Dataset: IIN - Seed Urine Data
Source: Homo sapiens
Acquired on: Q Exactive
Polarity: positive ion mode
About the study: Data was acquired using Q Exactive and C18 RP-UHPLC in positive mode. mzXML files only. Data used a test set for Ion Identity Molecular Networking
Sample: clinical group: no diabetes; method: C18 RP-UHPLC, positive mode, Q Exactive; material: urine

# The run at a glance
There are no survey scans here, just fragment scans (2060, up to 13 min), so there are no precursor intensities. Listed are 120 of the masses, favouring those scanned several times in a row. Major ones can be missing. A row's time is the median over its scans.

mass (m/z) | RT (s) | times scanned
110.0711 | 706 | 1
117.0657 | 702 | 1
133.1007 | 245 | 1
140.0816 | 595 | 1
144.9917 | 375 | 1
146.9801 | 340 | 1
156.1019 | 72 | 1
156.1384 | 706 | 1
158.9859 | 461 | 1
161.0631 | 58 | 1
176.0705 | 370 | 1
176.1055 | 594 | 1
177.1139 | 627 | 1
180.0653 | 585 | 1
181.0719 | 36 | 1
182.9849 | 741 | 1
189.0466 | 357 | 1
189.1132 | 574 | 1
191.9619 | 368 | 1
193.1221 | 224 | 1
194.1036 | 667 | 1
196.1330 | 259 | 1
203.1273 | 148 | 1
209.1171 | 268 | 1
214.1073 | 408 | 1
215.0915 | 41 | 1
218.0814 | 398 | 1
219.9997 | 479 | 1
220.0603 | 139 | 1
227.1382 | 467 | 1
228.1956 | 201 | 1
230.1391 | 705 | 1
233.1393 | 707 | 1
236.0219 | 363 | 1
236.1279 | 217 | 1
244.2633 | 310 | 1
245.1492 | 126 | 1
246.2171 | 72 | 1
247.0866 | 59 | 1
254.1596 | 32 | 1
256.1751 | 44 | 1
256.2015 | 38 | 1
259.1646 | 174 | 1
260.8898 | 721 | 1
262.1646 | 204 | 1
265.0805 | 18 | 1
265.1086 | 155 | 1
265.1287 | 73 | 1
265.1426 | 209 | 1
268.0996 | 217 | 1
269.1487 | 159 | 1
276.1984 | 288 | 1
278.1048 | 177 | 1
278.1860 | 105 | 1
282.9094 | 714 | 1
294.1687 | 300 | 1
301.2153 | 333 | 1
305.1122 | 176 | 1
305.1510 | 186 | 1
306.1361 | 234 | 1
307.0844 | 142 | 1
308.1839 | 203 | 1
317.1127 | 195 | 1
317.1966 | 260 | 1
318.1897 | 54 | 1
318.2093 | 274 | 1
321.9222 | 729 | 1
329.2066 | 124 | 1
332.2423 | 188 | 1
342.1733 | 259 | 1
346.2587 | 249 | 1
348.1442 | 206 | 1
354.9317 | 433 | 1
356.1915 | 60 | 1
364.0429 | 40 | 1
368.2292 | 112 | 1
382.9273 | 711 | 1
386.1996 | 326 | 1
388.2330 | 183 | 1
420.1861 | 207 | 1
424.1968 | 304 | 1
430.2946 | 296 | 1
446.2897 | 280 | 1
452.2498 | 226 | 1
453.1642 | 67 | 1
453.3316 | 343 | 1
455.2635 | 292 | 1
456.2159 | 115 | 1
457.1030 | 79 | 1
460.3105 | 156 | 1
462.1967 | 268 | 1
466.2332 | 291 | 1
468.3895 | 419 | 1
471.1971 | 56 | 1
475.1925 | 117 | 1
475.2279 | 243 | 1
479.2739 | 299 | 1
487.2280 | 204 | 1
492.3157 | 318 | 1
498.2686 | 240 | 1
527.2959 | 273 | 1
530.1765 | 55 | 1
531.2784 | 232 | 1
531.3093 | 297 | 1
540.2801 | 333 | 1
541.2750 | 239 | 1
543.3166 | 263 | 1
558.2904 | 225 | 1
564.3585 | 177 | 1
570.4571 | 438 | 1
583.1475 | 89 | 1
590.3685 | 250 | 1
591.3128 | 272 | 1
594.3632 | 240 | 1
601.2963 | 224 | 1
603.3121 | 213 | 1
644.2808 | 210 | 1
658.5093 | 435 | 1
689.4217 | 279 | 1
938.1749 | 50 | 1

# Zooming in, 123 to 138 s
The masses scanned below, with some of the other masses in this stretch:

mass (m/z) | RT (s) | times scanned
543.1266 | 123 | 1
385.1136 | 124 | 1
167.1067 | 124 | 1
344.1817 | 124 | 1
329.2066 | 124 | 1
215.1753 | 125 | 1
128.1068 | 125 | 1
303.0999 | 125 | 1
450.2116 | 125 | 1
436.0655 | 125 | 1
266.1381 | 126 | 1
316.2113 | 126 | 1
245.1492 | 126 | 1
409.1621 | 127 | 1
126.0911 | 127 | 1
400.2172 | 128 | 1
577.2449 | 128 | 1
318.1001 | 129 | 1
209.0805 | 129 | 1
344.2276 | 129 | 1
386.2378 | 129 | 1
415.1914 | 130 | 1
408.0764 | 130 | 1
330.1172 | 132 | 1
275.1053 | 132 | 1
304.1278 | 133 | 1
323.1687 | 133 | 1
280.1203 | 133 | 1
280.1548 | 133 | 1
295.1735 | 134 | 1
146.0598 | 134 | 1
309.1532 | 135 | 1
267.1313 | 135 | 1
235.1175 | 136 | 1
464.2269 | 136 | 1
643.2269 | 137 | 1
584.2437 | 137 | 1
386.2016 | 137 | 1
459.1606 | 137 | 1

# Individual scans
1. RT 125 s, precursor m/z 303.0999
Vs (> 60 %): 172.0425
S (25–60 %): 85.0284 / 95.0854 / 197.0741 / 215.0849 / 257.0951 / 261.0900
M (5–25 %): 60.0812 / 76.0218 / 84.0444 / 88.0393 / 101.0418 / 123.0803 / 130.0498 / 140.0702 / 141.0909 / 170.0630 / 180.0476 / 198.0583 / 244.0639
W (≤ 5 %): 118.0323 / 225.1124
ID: Precursor loses C2H2O to 261.0900, CH2O2 to 257.0951. Assigned product ions: 215.0849 C9H15N2O2S+, 172.0425 C7H10NO2S+, 85.0284 C4H5O2+. Likely formula C12H18N2O5S ([M+H]+, ion C12H19N2O5S+). Estimated probability 0.88.

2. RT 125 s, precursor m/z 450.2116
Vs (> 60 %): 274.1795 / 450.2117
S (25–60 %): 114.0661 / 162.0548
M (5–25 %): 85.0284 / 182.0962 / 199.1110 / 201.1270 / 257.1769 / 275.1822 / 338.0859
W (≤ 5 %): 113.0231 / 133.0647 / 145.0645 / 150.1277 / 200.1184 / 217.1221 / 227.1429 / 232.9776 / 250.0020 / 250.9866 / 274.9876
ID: Precursor loses C6H8O6 to 274.1795. Fragments: 274.1795 C17H24NO2+, 201.1270 C14H17O+, 199.1110 C14H15O+, 162.0548 C9H8NO2+. Likely formula C23H31NO8 ([M+H]+, ion C23H32NO8+). Estimated probability 0.76.
Possible structures for C23H31NO8 [M+H]+ (probability):
  C[N+]1([O-])CCC23CCCCC2C1Cc1ccc(OC2OC(C(=O)O)C(O)C(O)C2O)cc13 (in silico), p=0.11
  CN1CCC23CCCCC2C1C(O)c1ccc(OC2OC(C(=O)O)C(O)C(O)C2O)cc13, p=0.11
  none of these, p=0.78

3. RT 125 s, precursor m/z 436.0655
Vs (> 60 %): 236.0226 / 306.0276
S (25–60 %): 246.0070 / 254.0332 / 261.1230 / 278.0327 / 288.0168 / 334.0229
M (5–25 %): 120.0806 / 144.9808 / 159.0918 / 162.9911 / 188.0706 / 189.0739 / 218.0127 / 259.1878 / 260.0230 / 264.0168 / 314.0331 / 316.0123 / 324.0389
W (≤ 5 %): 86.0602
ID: Small ions: 159.0918 C10H11N2+, 120.0806 C8H10N+.

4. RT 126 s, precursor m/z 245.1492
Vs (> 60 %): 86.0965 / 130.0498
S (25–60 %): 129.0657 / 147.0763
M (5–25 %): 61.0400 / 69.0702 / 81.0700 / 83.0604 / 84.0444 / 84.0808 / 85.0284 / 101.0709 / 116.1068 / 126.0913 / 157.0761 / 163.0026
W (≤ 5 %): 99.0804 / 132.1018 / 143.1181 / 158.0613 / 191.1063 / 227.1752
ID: Precursor loses C5H7NO3 to 116.1068. Peaks explained: 147.0763 C5H11N2O3+, 130.0498 C5H8NO3+, 129.0657 C5H9N2O2+, 86.0965 C5H12N+, 84.0444 C4H6NO+, 81.0700 C6H9+. [M+H]+ of C11H20N2O4; best candidate, uncertain: isocaproylglutamine, CC(C)CCC(=O)NC(CCC(N)=O)C(=O)O. Estimated probability 0.61.
Possible structures for C11H20N2O4 [M+H]+ (probability):
  isocaproylglutamine, CC(C)CCC(=O)NC(CCC(N)=O)C(=O)O, p=0.61
  hexanoylglutamine, CCCCCC(=O)NC(CCC(N)=O)C(=O)O, p=0.17
  none of these, p=0.22

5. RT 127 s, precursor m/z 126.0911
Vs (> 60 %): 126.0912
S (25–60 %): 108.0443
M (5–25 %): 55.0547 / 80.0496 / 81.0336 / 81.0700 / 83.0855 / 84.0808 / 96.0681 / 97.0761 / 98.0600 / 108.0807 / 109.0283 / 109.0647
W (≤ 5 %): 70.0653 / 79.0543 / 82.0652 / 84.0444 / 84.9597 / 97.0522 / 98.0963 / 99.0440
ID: Precursor loses NH3 to 109.0647, C2H4 to 98.0600, CH3NO to 81.0700, C2H6O to 80.0496. Assigned ions: 109.0647 C7H9O+, 98.0600 C5H8NO+, 81.0700 C6H9+, 81.0336 C5H5O+, 80.0496 C5H6N+, 55.0547 C4H7+. Composition C7H12NO+; not identified further. Estimated probability 0.99.

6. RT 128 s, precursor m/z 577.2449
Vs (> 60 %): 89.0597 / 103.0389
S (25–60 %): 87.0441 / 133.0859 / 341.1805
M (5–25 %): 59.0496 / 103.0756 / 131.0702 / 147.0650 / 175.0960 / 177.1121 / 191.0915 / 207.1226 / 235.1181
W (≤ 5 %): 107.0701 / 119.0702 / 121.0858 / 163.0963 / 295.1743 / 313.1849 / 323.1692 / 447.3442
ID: Small ions: 133.0859 C6H13O3+, 131.0702 C6H11O3+, 103.0389 C4H7O3+, 89.0597 C4H9O2+, 87.0441 C4H7O2+.

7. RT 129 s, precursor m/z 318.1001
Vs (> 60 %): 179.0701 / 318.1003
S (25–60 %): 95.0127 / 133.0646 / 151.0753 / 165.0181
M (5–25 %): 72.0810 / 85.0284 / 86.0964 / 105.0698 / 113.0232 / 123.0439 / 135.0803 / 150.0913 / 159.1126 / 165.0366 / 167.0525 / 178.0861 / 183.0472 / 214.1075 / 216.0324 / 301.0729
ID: Likely formula C13H19NO6S ([M+H]+, ion C13H20NO6S+). Estimated probability 0.80.

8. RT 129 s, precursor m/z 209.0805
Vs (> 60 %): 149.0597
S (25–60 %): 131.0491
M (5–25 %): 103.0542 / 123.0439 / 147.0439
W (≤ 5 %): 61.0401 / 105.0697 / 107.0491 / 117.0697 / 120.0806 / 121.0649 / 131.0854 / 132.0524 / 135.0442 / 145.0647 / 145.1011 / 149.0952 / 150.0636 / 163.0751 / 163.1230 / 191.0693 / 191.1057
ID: Peaks explained: 191.0693 C11H11O3+, 149.0597 C9H9O2+, 147.0439 C9H7O2+, 131.0491 C9H7O+, 123.0439 C7H7O2+, 103.0542 C8H7+. Composition C11H13O4+; not identified further. Estimated probability 1.00.

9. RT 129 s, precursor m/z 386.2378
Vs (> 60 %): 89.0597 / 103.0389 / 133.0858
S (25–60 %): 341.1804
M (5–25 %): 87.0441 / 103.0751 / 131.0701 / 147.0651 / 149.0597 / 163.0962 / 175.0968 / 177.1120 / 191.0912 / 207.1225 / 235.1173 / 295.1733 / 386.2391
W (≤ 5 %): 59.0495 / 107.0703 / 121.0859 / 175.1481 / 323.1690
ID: Likely formula C16H32O9 ([M+NH4]+, ion C16H36NO9+). Estimated probability 0.97.
Possible structures for C16H32O9 [M+NH4]+ (probability):
  CCOC(=O)COCCOCCOCCOCCOCCOCCO, p=0.14
  none of these, p=0.86

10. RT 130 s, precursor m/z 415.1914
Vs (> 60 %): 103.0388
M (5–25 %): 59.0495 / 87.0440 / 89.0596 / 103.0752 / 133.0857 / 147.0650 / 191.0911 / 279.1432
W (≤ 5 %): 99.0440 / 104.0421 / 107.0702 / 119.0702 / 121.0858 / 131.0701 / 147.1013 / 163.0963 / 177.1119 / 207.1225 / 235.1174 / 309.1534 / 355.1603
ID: Small ions: 103.0752 C5H11O2+, 103.0388 C4H7O3+, 89.0596 C4H9O2+, 87.0440 C4H7O2+, 59.0495 C3H7O+. Ranked ion formulas (unconfirmed): C15H31N2O11+, score 0.30.

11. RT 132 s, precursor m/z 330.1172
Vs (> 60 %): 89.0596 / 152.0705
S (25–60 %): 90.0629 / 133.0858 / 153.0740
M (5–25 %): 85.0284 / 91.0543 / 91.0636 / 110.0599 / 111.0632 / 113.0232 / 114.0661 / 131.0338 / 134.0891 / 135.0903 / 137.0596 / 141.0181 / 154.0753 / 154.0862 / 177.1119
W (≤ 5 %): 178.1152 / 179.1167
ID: Tentative composition C14H20NO8+. A better scan would help confirm this. Estimated probability 0.56.

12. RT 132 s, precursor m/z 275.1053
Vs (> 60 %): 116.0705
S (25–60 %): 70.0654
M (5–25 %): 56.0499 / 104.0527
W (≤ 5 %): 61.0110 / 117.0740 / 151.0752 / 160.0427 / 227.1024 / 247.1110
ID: Fragments: 116.0705 C5H10NO2+, 104.0527 C4H10NS+, 70.0654 C4H8N+, 56.0499 C3H6N+. Likely formula C11H18N2O4S ([M+H]+, ion C11H19N2O4S+). Estimated probability 1.00.
Possible structures for C11H18N2O4S [M+H]+ (probability):
  CSCCC(NC=O)C(=O)N1CCCC1C(=O)O (in silico), p=0.23
  none of these, p=0.77

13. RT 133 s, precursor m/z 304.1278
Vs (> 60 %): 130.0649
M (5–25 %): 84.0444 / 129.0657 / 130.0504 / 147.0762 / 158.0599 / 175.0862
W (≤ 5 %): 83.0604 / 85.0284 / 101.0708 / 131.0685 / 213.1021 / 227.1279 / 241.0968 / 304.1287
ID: Fragment formulas: 130.0649 C9H8N+, 130.0504 C5H8NO3+. [M+H]+ of C15H17N3O4, probably indol-3-ylacetylglutamine, NC(=O)CCC(NC(=O)Cc1c[nH]c2ccccc12)C(=O)O. Estimated probability 0.72.
Possible structures for C15H17N3O4 [M+H]+ (probability):
  indol-3-ylacetylglutamine, NC(=O)CCC(NC(=O)Cc1c[nH]c2ccccc12)C(=O)O, p=0.72
  none of these, p=0.28

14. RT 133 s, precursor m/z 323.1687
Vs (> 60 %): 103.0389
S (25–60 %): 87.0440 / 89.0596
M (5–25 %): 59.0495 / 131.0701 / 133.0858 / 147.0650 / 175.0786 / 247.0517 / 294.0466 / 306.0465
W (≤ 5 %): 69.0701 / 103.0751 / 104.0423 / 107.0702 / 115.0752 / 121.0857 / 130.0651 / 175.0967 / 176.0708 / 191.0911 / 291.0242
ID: Assigned ions: 133.0858 C6H13O3+, 103.0389 C4H7O3+, 89.0596 C4H9O2+, 87.0440 C4H7O2+. Composition C14H27O8+; not identified further. Estimated probability 1.00.
Possible structures for C14H26O8 [M+H]+ (probability):
  1,4,7,10,13,16,19-heptaoxacyclohenicosan-2-one, O=C1COCCOCCOCCOCCOCCOCCO1, p=0.43
  none of these, p=0.57

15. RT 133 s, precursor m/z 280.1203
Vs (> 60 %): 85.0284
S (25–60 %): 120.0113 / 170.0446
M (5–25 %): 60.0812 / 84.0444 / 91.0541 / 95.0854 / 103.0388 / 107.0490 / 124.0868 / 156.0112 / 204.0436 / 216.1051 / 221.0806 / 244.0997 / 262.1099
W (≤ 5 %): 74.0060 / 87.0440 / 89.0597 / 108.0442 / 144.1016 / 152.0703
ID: Assigned ions: 120.0113 C3H6NO2S+, 103.0388 C4H7O3+, 85.0284 C4H5O2+. Likely formula C11H21NO5S ([M+H]+, ion C11H22NO5S+). Estimated probability 0.84.
Possible structures for C11H21NO5S [M+H]+ (probability):
  CCCCCC(O)C(SCC(N)C(=O)O)C(=O)O (in silico), p=0.15
  none of these, p=0.85

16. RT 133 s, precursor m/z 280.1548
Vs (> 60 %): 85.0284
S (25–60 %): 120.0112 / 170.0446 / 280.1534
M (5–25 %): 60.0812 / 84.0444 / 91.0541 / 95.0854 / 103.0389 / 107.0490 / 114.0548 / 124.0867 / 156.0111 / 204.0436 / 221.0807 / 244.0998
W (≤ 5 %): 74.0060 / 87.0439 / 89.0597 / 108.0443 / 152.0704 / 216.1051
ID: Tentative composition C15H22NO4+. Estimated probability 0.82.

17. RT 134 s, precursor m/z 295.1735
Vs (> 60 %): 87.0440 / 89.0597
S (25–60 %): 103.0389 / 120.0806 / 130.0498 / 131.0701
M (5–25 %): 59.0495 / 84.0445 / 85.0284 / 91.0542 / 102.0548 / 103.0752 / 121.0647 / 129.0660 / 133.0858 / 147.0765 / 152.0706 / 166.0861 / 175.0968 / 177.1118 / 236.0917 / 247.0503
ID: Small ions: 131.0701 C6H11O3+, 130.0498 C5H8NO3+, 103.0389 C4H7O3+, 89.0597 C4H9O2+, 87.0440 C4H7O2+.

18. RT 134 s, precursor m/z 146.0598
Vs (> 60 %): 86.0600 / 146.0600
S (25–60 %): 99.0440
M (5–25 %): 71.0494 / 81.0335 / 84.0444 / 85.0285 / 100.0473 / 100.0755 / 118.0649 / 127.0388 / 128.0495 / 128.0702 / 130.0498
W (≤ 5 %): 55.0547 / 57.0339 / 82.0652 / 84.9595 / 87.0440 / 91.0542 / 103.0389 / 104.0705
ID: Precursor loses H2O to 128.0495. Peaks explained: 128.0495 C9H6N+, 118.0649 C8H8N+, 81.0335 C5H5O+. Composition C9H8NO+; not identified further.

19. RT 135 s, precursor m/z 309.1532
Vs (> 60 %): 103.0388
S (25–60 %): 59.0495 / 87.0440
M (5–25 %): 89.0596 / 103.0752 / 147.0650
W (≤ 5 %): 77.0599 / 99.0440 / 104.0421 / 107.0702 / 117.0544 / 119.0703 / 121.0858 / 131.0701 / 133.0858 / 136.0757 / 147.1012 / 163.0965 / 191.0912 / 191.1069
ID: Assigned ions: 147.0650 C6H11O4+, 103.0752 C5H11O2+, 103.0388 C4H7O3+, 89.0596 C4H9O2+, 87.0440 C4H7O2+, 59.0495 C3H7O+. Tentative composition C13H25O8+. Estimated probability 0.79.

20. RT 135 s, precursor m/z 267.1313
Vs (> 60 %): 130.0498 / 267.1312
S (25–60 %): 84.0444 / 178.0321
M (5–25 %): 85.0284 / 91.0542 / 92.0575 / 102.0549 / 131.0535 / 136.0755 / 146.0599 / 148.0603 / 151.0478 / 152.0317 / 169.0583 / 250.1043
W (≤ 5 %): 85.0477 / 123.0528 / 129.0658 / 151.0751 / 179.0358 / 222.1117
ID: Precursor loses NH3 to 250.1043. Fragments: 169.0583 C5H10N2NaO3+, 152.0317 C5H7NNaO3+, 148.0603 C5H10NO4+, 130.0498 C5H8NO3+, 91.0542 C7H7+, 84.0444 C4H6NO+. Likely formula C11H20N2O4 ([M+Na]+, ion C11H20N2NaO4+). Estimated probability 0.96. Likely class: Carboxylic acids and derivatives.
Possible structures for C11H20N2O4 [M+Na]+ (probability):
  hexanoylglutamine, CCCCCC(=O)NC(CCC(N)=O)C(=O)O, p=0.11
  isocaproylglutamine, CC(C)CCC(=O)NC(CCC(N)=O)C(=O)O, p=0.05
  none of these, p=0.84

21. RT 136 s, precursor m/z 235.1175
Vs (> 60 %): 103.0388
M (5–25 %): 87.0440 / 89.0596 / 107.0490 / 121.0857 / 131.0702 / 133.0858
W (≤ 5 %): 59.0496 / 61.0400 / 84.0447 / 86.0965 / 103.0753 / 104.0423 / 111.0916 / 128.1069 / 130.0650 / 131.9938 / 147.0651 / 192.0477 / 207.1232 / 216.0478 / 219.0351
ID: Precursor loses C6H10O4 to 89.0596. Assigned ions: 133.0858 C6H13O3+, 103.0388 C4H7O3+, 89.0596 C4H9O2+, 87.0440 C4H7O2+. Likely formula C10H18O6 ([M+H]+, ion C10H19O6+). Estimated probability 0.70.
Possible structures (probability):
  O=C1COCCOCCOCCOCCO1 as [M+H]+ (in silico), p=0.12
  O=C(CO)OCCOCCOCCOCCO as [M+H-H2O]+, p=0.05
  none of these, p=0.83

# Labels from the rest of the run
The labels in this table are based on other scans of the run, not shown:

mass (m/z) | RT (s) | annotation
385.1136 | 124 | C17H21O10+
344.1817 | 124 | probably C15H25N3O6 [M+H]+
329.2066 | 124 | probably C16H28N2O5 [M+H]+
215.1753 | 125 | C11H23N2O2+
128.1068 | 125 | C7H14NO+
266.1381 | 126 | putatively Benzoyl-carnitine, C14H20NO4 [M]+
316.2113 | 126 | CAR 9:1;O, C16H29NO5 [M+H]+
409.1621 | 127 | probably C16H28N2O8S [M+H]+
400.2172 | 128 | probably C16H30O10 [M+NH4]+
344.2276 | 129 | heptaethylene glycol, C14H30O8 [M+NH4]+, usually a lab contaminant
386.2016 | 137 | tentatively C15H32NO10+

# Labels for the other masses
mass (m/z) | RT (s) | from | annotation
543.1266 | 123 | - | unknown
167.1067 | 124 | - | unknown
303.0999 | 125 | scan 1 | probably C12H18N2O5S [M+H]+
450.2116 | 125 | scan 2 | probably C23H31NO8 [M+H]+
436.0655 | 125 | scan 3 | unknown
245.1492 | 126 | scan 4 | tentatively isocaproylglutamine, C11H20N2O4 [M+H]+
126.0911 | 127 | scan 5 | C7H12NO+
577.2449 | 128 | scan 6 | unknown
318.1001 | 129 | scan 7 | probably C13H19NO6S [M+H]+
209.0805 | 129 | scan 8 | C11H13O4+
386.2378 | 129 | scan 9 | probably C16H32O9 [M+NH4]+
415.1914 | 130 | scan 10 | unknown
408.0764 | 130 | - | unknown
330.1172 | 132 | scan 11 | tentatively C14H20NO8+
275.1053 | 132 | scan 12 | probably C11H18N2O4S [M+H]+
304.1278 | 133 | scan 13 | likely indol-3-ylacetylglutamine, C15H17N3O4 [M+H]+
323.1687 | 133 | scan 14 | C14H27O8+
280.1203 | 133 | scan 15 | probably C11H21NO5S [M+H]+
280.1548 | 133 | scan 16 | tentatively C15H22NO4+
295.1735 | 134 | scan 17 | unknown
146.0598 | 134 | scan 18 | probably C9H8NO+
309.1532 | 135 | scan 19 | tentatively C13H25O8+
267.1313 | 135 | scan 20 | probably C11H20N2O4 [M+Na]+
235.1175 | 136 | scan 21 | probably C10H18O6 [M+H]+
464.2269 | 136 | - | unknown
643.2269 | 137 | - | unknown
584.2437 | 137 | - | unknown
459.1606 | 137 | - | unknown